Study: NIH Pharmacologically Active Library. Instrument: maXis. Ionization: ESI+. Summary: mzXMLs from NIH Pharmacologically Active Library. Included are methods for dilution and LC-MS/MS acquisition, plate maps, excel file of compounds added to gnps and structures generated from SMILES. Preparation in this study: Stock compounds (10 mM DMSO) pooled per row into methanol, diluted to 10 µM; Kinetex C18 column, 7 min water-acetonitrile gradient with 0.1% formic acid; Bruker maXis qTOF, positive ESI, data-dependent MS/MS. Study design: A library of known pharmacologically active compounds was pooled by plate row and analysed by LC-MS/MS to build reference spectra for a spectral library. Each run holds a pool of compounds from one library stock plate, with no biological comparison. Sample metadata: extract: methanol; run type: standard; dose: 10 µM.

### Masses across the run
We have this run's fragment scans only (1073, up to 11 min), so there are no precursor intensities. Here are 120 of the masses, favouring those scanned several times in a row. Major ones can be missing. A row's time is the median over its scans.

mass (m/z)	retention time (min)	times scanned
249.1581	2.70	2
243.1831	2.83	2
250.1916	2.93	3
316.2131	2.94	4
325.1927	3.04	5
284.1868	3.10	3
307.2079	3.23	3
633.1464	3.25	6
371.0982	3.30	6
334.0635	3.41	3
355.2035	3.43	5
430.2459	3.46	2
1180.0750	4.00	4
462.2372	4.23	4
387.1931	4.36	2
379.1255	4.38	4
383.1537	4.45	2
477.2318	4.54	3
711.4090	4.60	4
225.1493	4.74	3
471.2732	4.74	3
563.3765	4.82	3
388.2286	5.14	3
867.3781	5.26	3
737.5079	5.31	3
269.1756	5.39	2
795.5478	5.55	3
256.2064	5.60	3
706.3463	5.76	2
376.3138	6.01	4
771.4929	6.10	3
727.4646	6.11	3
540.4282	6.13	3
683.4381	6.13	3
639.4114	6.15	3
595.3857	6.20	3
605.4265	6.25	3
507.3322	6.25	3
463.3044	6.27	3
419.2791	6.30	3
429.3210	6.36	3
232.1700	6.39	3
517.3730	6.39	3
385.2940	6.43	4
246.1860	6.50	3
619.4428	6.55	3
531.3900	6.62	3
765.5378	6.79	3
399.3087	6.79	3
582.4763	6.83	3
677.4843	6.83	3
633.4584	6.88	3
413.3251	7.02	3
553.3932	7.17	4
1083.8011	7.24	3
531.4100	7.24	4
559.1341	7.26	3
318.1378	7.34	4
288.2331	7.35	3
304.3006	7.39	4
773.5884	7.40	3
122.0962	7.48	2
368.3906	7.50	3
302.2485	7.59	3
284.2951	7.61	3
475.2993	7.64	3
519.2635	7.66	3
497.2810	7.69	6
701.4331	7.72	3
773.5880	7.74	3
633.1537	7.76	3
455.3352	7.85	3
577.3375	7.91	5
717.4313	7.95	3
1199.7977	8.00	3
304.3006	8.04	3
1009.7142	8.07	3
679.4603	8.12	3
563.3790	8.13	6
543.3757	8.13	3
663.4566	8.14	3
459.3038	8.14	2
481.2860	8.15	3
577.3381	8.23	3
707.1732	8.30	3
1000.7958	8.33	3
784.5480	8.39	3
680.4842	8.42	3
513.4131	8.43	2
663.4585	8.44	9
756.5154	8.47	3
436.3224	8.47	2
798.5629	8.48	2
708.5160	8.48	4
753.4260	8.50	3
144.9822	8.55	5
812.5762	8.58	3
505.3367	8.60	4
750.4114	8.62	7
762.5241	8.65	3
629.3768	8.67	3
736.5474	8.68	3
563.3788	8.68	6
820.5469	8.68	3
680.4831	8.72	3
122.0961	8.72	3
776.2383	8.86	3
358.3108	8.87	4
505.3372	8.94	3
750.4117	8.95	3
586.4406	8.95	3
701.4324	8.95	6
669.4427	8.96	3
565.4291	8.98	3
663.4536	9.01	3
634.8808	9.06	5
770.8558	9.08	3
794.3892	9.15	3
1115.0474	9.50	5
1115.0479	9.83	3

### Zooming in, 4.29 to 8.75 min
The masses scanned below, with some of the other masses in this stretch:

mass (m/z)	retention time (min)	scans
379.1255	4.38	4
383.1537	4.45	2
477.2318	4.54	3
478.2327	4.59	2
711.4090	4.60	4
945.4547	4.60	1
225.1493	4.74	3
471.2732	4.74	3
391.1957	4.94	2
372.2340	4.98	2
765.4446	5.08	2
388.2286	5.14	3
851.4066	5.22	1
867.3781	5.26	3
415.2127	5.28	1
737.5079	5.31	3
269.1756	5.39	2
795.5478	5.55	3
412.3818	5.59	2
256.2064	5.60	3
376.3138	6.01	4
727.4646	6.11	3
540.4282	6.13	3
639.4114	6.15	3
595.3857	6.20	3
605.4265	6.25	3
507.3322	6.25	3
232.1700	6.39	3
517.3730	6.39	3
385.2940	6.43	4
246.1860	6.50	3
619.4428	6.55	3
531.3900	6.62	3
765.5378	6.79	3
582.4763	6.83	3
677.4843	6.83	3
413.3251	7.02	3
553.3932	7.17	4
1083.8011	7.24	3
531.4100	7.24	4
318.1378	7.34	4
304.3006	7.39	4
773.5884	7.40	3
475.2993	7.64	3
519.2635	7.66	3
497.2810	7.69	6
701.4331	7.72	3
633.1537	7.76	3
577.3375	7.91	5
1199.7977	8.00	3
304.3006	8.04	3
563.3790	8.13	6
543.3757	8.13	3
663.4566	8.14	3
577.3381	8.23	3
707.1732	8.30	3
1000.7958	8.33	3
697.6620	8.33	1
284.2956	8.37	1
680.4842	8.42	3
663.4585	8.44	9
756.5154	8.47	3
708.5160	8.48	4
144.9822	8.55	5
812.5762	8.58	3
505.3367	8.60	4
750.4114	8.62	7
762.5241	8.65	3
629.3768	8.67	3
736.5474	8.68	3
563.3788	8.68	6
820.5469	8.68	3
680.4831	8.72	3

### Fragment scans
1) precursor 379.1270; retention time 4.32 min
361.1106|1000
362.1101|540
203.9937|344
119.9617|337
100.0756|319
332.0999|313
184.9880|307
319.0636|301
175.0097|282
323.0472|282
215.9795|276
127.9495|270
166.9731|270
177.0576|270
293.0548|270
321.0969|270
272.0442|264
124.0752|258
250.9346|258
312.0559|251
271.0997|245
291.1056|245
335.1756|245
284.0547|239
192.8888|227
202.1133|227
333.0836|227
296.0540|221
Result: Ion formula C17H17F6N2O+; adduct and structure open. A better scan would help confirm this.

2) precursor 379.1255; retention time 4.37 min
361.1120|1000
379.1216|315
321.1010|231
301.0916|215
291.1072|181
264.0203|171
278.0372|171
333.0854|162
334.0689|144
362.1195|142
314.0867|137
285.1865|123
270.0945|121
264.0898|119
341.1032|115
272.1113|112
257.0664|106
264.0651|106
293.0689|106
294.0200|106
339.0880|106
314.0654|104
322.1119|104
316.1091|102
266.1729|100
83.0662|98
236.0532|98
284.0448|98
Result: Tentatively mefloquine, OC(c1cc(C(F)(F)F)nc2c(C(F)(F)F)cccc12)C1CCCCN1 (C17H16F6N2O, [M+H]+). Estimated probability 0.57.
Structure candidates for C17H16F6N2O [M+H]+, most likely first:
  mefloquine, OC(c1cc(C(F)(F)F)nc2c(C(F)(F)F)cccc12)C1CCCCN1 57%
  other 43%
Fragment ions:
  m/z 379.1216 C17H17F6N2O+ (precursor)
  m/z 361.1120 C17H15F6N2+ loss of H2O
  m/z 341.1032 C17H14F5N2+
  m/z 339.0880 C14H13F6N2O+ loss of C3H4
  m/z 334.0689 C15H10F6NO+ loss of C2H7N
  m/z 321.1010 C14H14F5N2O+ loss of C3H3F
  m/z 301.0916 C14H13F4N2O+ loss of C3H4F2
  m/z 293.0689 C12H10F5N2O+ loss of C5H7F
  m/z 278.0372 C12H6F6N+
  m/z 257.0664 C12H9F4N2+

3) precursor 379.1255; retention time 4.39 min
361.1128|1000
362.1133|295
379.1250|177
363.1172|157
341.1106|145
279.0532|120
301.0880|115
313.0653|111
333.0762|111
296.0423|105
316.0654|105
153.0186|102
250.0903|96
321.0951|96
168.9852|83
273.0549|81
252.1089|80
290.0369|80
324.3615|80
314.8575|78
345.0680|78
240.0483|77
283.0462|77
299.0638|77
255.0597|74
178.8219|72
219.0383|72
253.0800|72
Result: Tentatively mefloquine, OC(c1cc(C(F)(F)F)nc2c(C(F)(F)F)cccc12)C1CCCCN1 (C17H16F6N2O, [M+H]+). Estimated probability 0.61. Likely class: Quinolines and derivatives.
Structure candidates for C17H16F6N2O [M+H]+, most likely first:
  mefloquine, OC(c1cc(C(F)(F)F)nc2c(C(F)(F)F)cccc12)C1CCCCN1 61%
  OCc1c(N2CCCCC2)c(C(F)(F)F)nc2c(C(F)(F)F)cccc12 3%
  other 36%
Fragment ions:
  m/z 379.1250 C17H17F6N2O+ (precursor)
  m/z 361.1128 C17H15F6N2+ loss of H2O
  m/z 341.1106 C14H15F6N2O+ loss of C3H2
  m/z 299.0638 C11H9F6N2O+ loss of C6H8
  m/z 290.0369 C13H6F6N+ loss of C4H11NO
  m/z 279.0532 C11H8F5N2O+
  m/z 255.0597 C11H9F6+
  m/z 253.0800 C14H12F3O+

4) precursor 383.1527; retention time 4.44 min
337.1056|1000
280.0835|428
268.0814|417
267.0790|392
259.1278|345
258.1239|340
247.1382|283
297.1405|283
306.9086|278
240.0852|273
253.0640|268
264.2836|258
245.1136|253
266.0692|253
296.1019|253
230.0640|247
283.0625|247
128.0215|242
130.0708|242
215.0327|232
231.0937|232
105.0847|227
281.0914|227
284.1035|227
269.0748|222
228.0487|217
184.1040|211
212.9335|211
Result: Likely formula C22H23ClN2O2 ([M+H]+, ion C22H24ClN2O2+). Much of the strong signal is not assigned to this ion.

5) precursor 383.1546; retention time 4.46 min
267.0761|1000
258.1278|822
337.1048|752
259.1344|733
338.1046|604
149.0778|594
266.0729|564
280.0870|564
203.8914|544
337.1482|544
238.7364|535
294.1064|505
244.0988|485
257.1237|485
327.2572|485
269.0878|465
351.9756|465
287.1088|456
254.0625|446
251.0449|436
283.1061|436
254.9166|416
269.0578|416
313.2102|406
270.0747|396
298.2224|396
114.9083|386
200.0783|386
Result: Likely formula C22H23ClN2O2 ([M+H]+, ion C22H24ClN2O2+). Much of the strong signal is not assigned to this ion.

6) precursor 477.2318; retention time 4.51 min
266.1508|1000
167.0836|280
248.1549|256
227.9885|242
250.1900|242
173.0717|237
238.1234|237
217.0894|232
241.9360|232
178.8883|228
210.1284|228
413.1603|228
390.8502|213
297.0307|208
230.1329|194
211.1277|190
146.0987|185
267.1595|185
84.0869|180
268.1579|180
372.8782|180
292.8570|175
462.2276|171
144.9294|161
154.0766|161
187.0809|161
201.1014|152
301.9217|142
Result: Tentatively Loperamide, CN(C)C(=O)C(CCN1CCC(O)(c2ccc(Cl)cc2)CC1)(c1ccccc1)c1ccccc1 (C29H33ClN2O2, [M+H]+).

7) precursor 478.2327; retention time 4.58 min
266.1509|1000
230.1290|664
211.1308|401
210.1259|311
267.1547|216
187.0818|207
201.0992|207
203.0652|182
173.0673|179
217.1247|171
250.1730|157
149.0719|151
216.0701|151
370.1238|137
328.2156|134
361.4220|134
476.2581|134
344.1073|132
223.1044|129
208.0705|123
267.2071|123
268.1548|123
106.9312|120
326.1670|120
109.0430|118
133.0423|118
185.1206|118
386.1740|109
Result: Tentatively Loperamide, CN(C)C(=O)C(CCN1CCC(O)(c2ccc(Cl)cc2)CC1)(c1ccccc1)c1ccccc1 (C29H33ClN2O2, [M+H]+). The selected precursor is its M+1 isotope peak. Estimated probability 0.52.

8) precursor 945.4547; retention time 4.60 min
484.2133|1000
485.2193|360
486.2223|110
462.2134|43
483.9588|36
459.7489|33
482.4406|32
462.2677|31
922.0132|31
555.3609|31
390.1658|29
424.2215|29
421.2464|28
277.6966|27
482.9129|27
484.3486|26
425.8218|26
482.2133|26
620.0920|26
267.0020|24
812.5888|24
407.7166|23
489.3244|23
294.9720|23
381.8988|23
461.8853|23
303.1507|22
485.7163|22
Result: [2M+Na]+ of C28H29F2N3O; a weak lead is pimozide, O=c1[nH]c2ccccc2n1C1CCN(CCCC(c2ccc(F)cc2)c2ccc(F)cc2)CC1 or something close to it. Another ion of the same compound would help confirm this. Estimated probability 0.53.

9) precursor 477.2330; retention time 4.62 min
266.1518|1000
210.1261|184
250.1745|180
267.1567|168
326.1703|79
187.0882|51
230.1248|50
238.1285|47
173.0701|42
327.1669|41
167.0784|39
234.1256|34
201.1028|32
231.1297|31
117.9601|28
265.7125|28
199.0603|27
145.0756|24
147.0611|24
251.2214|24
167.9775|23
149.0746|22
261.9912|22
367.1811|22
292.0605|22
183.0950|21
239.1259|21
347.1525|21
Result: Loperamide, CN(C)C(=O)C(CCN1CCC(O)(c2ccc(Cl)cc2)CC1)(c1ccccc1)c1ccccc1; C29H33ClN2O2, [M+H]+. No standard was run. Estimated probability 0.92. Likely class: Benzene and substituted derivatives.
Structure candidates for C29H33ClN2O2 [M+H]+, most likely first:
  Loperamide, CN(C)C(=O)C(CCN1CCC(O)(c2ccc(Cl)cc2)CC1)(c1ccccc1)c1ccccc1 92%
  other 8%
Fragment ions:
  m/z 266.1518 C18H20NO+ from *CCC(C(=O)N(C)C)(c1ccccc1)c1ccccc1
  m/z 173.0701 C10H9N2O+

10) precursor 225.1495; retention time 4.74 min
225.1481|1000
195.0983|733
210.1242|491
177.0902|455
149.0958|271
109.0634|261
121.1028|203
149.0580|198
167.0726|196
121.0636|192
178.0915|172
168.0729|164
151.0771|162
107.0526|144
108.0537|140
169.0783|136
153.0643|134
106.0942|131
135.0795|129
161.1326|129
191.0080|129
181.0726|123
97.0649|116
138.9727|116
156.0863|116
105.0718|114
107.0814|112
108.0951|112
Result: Tentative composition C13H21O3+. A better scan would help confirm this. Much of the strong signal is not assigned to this ion.

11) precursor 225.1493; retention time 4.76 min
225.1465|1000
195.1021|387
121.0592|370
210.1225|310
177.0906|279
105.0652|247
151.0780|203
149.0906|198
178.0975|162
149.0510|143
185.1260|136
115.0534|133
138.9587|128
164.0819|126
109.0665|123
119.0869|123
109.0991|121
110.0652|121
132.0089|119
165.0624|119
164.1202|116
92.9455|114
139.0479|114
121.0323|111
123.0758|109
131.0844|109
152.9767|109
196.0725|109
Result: Tentative composition C13H21O3+. A better scan would help confirm this. Much of the strong signal is not assigned to this ion.

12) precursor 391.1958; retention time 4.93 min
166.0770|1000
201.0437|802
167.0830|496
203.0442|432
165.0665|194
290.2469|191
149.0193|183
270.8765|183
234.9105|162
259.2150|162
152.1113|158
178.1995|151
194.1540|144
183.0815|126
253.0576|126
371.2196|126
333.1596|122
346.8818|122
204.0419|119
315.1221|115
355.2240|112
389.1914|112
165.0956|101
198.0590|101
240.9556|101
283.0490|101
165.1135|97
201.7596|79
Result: Tentatively Meclizine, Cc1cccc(CN2CCN(C(c3ccccc3)c3ccc(Cl)cc3)CC2)c1 (C25H27ClN2, [M+H]+). Much of the strong signal is not assigned to this ion.

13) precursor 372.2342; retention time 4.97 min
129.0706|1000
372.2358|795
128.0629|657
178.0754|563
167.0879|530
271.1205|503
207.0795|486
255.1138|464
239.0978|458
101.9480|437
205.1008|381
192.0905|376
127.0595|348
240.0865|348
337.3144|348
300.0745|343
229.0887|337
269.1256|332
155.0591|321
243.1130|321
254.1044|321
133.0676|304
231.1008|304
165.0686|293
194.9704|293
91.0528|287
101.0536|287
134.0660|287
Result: Tentative composition C26H30NO+. A better scan would help confirm this. Much of the strong signal is not assigned to this ion.

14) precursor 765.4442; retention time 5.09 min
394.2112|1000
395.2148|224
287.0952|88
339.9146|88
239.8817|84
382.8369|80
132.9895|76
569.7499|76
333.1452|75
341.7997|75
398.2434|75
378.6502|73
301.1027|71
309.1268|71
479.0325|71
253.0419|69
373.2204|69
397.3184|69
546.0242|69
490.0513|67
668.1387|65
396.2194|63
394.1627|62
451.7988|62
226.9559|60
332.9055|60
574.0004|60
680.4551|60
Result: [2M+Na]+ of C26H29NO; a weak lead is tamoxifen, CCC(=C(c1ccccc1)c1ccc(OCCN(C)C)cc1)c1ccccc1 or something close to it. Another ion of the same compound would help confirm this. Estimated probability 0.53.
Fragment ions:
  m/z 373.2204 C23H30N2NaO+
  m/z 301.1027 C24H13+

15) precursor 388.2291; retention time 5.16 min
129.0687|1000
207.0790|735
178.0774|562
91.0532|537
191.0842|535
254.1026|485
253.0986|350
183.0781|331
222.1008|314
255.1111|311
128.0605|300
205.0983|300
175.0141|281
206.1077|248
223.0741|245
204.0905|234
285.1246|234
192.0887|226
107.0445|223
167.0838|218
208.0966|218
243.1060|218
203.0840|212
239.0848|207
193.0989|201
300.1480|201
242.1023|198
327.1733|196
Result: Tentative composition C26H30NO2+. Estimated probability 0.69.
Structure candidates for C26H29NO2 [M+H]+, most likely first:
  tamoxifen N-oxide, CCC(=C(c1ccccc1)c1ccc(OCC[N+](C)(C)[O-])cc1)c1ccccc1 24%
  4-Hydroxytamoxifen, CCC(=C(c1ccc(O)cc1)c1ccc(OCCN(C)C)cc1)c1ccccc1 6%
  Droloxifene, CCC(=C(c1ccc(OCCN(C)C)cc1)c1cccc(O)c1)c1ccccc1 4%
  other 66%
Fragment ions:
  m/z 327.1733 C24H23O+ loss of C2H7NO
  m/z 285.1246 C21H17O+
  m/z 223.0741 C15H11O2+
  m/z 207.0790 C15H11O+
  m/z 205.0983 C16H13+
  m/z 203.0840 C16H11+
  m/z 193.0989 C15H13+
  m/z 191.0842 C15H11+
  m/z 183.0781 C13H11O+
  m/z 167.0838 C13H11+
  m/z 129.0687 C10H9+
  m/z 91.0532 C7H7+

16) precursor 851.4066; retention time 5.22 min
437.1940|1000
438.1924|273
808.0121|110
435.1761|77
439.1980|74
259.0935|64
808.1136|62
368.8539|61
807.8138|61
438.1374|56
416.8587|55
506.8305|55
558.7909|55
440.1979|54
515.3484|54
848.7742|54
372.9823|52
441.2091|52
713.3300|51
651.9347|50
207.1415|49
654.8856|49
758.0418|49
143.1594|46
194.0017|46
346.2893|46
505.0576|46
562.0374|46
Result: Tentative composition C48H60NaO12+. A better scan would help confirm this. Estimated probability 0.76.

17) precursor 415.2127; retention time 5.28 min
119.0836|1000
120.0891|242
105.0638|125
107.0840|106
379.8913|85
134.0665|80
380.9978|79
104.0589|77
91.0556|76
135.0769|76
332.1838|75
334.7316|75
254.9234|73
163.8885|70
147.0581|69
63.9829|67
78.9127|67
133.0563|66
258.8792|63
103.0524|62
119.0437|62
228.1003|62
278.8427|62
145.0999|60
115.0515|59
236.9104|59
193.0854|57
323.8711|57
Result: Tentative composition C22H32NaO6+. Estimated probability 0.81.
Fragment ions:
  m/z 193.0854 C11H13O3+
  m/z 135.0769 C7H12NaO+
  m/z 91.0556 C7H7+

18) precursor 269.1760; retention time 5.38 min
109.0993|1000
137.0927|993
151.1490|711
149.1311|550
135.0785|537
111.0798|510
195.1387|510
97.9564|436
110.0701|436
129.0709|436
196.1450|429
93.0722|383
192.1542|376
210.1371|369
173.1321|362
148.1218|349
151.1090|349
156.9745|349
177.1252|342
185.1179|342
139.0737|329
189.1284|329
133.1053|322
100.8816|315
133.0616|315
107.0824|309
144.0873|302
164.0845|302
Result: Tentative composition C15H25O4+. Much of the strong signal is not assigned to this ion.

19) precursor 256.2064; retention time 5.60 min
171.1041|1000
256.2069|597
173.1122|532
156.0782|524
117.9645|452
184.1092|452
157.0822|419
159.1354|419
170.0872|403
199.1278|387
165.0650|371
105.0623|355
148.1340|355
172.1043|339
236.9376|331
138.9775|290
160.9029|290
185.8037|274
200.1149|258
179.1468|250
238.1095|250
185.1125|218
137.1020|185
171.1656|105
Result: Tentative composition C18H26N+. A better scan would help confirm this. Much of the strong signal is not assigned to this ion.

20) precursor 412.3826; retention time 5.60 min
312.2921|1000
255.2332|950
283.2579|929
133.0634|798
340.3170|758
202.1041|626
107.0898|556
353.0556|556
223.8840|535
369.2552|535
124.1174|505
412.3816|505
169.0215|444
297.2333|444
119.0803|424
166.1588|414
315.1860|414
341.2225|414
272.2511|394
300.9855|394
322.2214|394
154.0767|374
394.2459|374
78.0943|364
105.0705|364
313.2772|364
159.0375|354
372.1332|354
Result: Tentative composition C25H50NO3+. A better scan would help confirm this. Much of the strong signal is not assigned to this ion.

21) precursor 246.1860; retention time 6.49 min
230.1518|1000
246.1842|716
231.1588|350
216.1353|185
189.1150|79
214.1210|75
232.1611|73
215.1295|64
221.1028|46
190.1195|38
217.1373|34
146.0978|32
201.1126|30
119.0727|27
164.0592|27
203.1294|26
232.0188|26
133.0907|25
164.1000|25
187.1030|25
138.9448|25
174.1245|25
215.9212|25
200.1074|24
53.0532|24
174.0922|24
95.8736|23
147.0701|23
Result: Likely formula C16H23NO ([M+H]+, ion C16H24NO+). Estimated probability 0.91.
Structure candidates for C16H23NO [M+H]+, most likely first:
  5,7-ditert-butyl-2-methyl-1,3-benzoxazole, Cc1nc2cc(C(C)(C)C)cc(C(C)(C)C)c2o1 33%
  6,8-ditert-butyl-2H-pyrano[2,3-c]pyridine, CC(C)(C)c1cc2c(c(C(C)(C)C)n1)OCC=C2 4%
  other 63%
Fragment ions:
  m/z 246.1842 C16H24NO+ (precursor)
  m/z 230.1518 C15H20NO+ loss of CH4
  m/z 216.1353 C14H18NO+ loss of C2H6

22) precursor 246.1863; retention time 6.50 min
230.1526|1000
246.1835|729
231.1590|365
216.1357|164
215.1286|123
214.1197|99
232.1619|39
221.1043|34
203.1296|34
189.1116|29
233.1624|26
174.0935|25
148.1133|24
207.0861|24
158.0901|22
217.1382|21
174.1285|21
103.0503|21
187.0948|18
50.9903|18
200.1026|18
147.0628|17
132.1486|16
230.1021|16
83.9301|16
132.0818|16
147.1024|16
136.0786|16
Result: Likely formula C16H23NO ([M+H]+, ion C16H24NO+). Estimated probability 0.92.
Structure candidates for C16H23NO [M+H]+, most likely first:
  5,7-ditert-butyl-2-methyl-1,3-benzoxazole, Cc1nc2cc(C(C)(C)C)cc(C(C)(C)C)c2o1 33%
  6,8-ditert-butyl-2H-pyrano[2,3-c]pyridine, CC(C)(C)c1cc2c(c(C(C)(C)C)n1)OCC=C2 4%
  other 63%
Fragment ions:
  m/z 246.1835 C16H24NO+ (precursor)
  m/z 230.1526 C15H20NO+ loss of CH4
  m/z 216.1357 C14H18NO+ loss of C2H6

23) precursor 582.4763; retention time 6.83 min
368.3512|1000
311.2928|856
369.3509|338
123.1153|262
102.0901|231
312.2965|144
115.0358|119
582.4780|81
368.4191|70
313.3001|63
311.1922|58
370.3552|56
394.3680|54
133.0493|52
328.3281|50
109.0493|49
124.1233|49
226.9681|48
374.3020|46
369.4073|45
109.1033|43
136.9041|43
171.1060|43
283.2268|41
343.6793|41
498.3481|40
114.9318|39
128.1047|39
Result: Ion formula C34H64NO6+; adduct and structure open. Estimated probability 0.93.
Fragment ions:
  m/z 582.4780 C34H64NO6+ (precursor)
  m/z 394.3680 C25H48NO2+
  m/z 369.4073 C25H53O+
  m/z 368.3512 C23H46NO2+
  m/z 311.2928 C20H39O2+
  m/z 283.2268 C17H31O3+
  m/z 133.0493 C5H9O4+
  m/z 123.1153 C9H15+
  m/z 109.0493 C3H9O4+
  m/z 102.0901 C5H12NO+

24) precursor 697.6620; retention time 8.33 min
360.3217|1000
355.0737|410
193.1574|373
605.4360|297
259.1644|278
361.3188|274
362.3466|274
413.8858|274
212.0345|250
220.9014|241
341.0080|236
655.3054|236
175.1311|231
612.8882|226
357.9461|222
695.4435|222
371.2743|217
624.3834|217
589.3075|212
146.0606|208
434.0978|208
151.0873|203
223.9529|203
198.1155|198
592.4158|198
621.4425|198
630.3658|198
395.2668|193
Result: Tentative composition C44H86N2NaO2+. A better scan would help confirm this. Much of the strong signal is not assigned to this ion.

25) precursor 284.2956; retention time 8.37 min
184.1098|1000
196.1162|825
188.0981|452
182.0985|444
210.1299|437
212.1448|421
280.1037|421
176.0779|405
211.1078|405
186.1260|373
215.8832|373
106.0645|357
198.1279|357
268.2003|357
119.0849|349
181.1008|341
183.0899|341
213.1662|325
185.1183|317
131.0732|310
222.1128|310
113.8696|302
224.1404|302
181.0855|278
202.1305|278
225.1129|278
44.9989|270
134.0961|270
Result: Tentative composition C18H38NO+. Much of the strong signal is not assigned to this ion.

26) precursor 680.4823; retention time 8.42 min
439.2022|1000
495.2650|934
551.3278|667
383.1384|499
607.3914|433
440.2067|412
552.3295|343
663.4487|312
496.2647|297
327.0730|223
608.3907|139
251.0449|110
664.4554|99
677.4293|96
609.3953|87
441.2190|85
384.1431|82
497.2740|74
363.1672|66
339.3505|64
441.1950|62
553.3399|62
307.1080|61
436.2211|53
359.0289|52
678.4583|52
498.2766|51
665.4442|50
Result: Ion formula C42H67NO4P+; adduct and structure open. Estimated probability 0.94. Likely class: Organic phosphoric acids and derivatives.
Fragment ions:
  m/z 663.4487 C42H64O4P+ loss of NH3
  m/z 608.3907 C37H55NO4P+ loss of C5H12
  m/z 607.3914 C38H56O4P+ loss of C4H11N
  m/z 553.3399 C34H50O4P+
  m/z 551.3278 C34H48O4P+
  m/z 498.2766 C29H41NO4P+
  m/z 496.2647 C29H39NO4P+
  m/z 495.2650 C30H40O4P+
  m/z 441.2190 C26H34O4P+
  m/z 439.2022 C26H32O4P+
  m/z 383.1384 C22H24O4P+
  m/z 363.1672 C20H28O4P+
  m/z 251.0449 C12H12O4P+

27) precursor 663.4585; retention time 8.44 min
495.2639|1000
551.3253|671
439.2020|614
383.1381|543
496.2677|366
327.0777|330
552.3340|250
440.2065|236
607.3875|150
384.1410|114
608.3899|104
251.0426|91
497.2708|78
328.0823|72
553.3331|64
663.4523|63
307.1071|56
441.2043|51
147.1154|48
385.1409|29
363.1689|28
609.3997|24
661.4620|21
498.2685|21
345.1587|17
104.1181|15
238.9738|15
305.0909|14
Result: [M+H]+ of C42H63O4P, probably Tris(2,4-di-tert-butylphenyl)phosphate, CC(C)(C)c1ccc(OP(=O)(Oc2ccc(C(C)(C)C)cc2C(C)(C)C)Oc2ccc(C(C)(C)C)cc2C(C)(C)C)c(C(C)(C)C)c1. Estimated probability 0.86. Likely class: Organic phosphoric acids and derivatives.
Structure candidates for C42H63O4P [M+H]+, most likely first:
  Tris(2,4-di-tert-butylphenyl)phosphate, CC(C)(C)c1ccc(OP(=O)(Oc2ccc(C(C)(C)C)cc2C(C)(C)C)Oc2ccc(C(C)(C)C)cc2C(C)(C)C)c(C(C)(C)C)c1 86%
  other 14%
Fragment ions:
  m/z 663.4523 C42H64O4P+ (precursor)
  m/z 607.3875 C38H56O4P+ loss of C4H8
  m/z 551.3253 C34H48O4P+
  m/z 495.2639 C30H40O4P+
  m/z 439.2020 C26H32O4P+
  m/z 383.1381 C22H24O4P+
  m/z 307.1071 C16H20O4P+
  m/z 147.1154 C11H15+

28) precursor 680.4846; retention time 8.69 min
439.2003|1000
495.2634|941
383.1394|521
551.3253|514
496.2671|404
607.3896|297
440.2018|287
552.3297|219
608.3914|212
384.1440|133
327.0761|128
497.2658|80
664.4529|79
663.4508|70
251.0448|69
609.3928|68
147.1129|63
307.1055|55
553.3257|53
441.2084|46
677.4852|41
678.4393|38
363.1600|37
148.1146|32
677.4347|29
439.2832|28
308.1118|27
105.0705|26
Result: Ion formula C42H67NO4P+; adduct and structure open. Estimated probability 0.94. Likely class: Organic phosphoric acids and derivatives.
Fragment ions:
  m/z 664.4529 C41H63NO4P+ loss of CH4
  m/z 663.4508 C42H64O4P+ loss of NH3
  m/z 608.3914 C37H55NO4P+ loss of C5H12
  m/z 607.3896 C38H56O4P+ loss of C4H11N
  m/z 551.3253 C34H48O4P+
  m/z 495.2634 C30H40O4P+
  m/z 439.2003 C26H32O4P+
  m/z 383.1394 C22H24O4P+
  m/z 307.1055 C16H20O4P+
  m/z 251.0448 C12H12O4P+

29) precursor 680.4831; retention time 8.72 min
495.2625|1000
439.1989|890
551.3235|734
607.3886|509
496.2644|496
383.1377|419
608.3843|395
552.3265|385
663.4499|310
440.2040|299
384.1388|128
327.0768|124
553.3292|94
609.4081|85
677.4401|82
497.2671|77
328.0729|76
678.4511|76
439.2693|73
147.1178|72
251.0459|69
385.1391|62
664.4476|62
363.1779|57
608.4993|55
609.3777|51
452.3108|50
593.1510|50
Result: Ion formula C42H67NO4P+; adduct and structure open. Estimated probability 0.94. Likely class: Organic phosphoric acids and derivatives.
Fragment ions:
  m/z 664.4476 C41H63NO4P+ loss of CH4
  m/z 663.4499 C42H64O4P+ loss of NH3
  m/z 609.4081 C38H58O4P+ loss of C4H9N
  m/z 608.3843 C37H55NO4P+ loss of C5H12
  m/z 607.3886 C38H56O4P+ loss of C4H11N
  m/z 552.3265 C33H47NO4P+
  m/z 551.3235 C34H48O4P+
  m/z 495.2625 C30H40O4P+
  m/z 439.1989 C26H32O4P+
  m/z 383.1377 C22H24O4P+
  m/z 147.1178 C11H15+

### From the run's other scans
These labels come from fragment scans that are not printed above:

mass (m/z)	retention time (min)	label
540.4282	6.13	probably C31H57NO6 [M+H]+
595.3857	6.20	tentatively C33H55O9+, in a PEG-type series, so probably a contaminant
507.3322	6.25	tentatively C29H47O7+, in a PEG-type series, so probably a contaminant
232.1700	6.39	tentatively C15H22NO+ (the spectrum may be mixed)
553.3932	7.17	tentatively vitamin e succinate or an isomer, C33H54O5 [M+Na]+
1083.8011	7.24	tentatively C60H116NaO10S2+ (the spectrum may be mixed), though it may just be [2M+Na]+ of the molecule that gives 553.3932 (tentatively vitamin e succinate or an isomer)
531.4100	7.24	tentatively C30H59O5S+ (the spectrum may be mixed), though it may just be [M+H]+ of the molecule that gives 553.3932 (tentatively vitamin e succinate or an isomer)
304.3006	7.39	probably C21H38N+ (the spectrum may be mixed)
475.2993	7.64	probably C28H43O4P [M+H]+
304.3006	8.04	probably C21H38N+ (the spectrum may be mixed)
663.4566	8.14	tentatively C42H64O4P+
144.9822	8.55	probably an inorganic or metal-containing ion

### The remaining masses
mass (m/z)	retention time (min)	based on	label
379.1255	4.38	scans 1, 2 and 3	tentatively mefloquine, C17H16F6N2O [M+H]+
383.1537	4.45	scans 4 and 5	probably C22H23ClN2O2 [M+H]+ (the spectrum may be mixed)
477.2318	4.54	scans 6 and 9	Loperamide, C29H33ClN2O2 [M+H]+
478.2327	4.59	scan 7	perhaps an isotope peak of C29H34ClN2O2+
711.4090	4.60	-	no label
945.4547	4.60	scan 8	tentatively pimozide or an isomer, C28H29F2N3O [2M+Na]+
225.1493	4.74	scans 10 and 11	tentatively C13H21O3+ (the spectrum may be mixed)
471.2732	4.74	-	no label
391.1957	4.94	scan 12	tentatively Meclizine, C25H27ClN2 [M+H]+ (the spectrum may be mixed)
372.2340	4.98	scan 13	tentatively C26H30NO+ (the spectrum may be mixed)
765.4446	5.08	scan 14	tentatively tamoxifen or an isomer, C26H29NO [2M+Na]+
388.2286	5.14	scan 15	tentatively C26H30NO2+
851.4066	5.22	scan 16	tentatively C48H60NaO12+
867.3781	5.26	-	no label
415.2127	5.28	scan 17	tentatively C22H32NaO6+
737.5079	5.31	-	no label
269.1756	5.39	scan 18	tentatively C15H25O4+ (the spectrum may be mixed)
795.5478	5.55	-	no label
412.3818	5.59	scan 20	tentatively C25H50NO3+ (the spectrum may be mixed)
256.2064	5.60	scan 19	tentatively C18H26N+ (the spectrum may be mixed)
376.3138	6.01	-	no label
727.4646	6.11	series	likely an ethoxylated polymer, one of a series with steps of C2H4O
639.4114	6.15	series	likely an ethoxylated polymer, one of a series with steps of C2H4O
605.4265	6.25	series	likely an ethoxylated polymer, one of a series with steps of C2H4O
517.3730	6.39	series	likely an ethoxylated polymer, one of a series with steps of C2H4O
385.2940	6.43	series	likely an ethoxylated polymer, one of a series with steps of C2H4O
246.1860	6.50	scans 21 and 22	probably C16H23NO [M+H]+
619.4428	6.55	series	likely an ethoxylated polymer, one of a series with steps of C2H4O
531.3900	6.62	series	likely an ethoxylated polymer, one of a series with steps of C2H4O
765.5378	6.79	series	likely an ethoxylated polymer, one of a series with steps of C2H4O
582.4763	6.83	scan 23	C34H64NO6+
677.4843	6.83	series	likely an ethoxylated polymer, one of a series with steps of C2H4O
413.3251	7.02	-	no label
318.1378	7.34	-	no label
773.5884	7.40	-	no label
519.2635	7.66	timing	probably [M+2Na-H]+ of the molecule that gives 475.2993 (C28H43O4P)
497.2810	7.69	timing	probably [M+Na]+ of the molecule that gives 475.2993 (C28H43O4P)
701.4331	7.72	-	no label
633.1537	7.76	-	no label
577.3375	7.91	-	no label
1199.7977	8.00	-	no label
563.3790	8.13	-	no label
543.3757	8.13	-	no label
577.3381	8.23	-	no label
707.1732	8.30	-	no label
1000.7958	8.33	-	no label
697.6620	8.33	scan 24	tentatively C44H86N2NaO2+ (the spectrum may be mixed)
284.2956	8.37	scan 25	tentatively C18H38NO+ (the spectrum may be mixed)
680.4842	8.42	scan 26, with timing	probably [M+NH4]+ of the molecule that gives 663.4585 (likely Tris(2,4-di-tert-butylphenyl)phosphate), usually a lab contaminant
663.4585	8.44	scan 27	likely Tris(2,4-di-tert-butylphenyl)phosphate, C42H63O4P [M+H]+, usually a lab contaminant
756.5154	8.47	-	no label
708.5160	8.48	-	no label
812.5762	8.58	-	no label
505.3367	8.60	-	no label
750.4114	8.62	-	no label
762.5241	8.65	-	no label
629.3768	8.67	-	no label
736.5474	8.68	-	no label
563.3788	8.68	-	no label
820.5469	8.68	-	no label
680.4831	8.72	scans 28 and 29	C42H67NO4P+

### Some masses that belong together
- At 7.64 min, 3 masses probably come from one molecule, C28H43O4P: 475.2993 [M+H]+, 497.2810 [M+Na]+ and 519.2635 [M+2Na-H]+.
- At 8.44 min, 2 masses probably come from one molecule, likely Tris(2,4-di-tert-butylphenyl)phosphate (C42H63O4P), usually a lab contaminant: 663.4585 [M+H]+ and 680.4842 [M+NH4]+.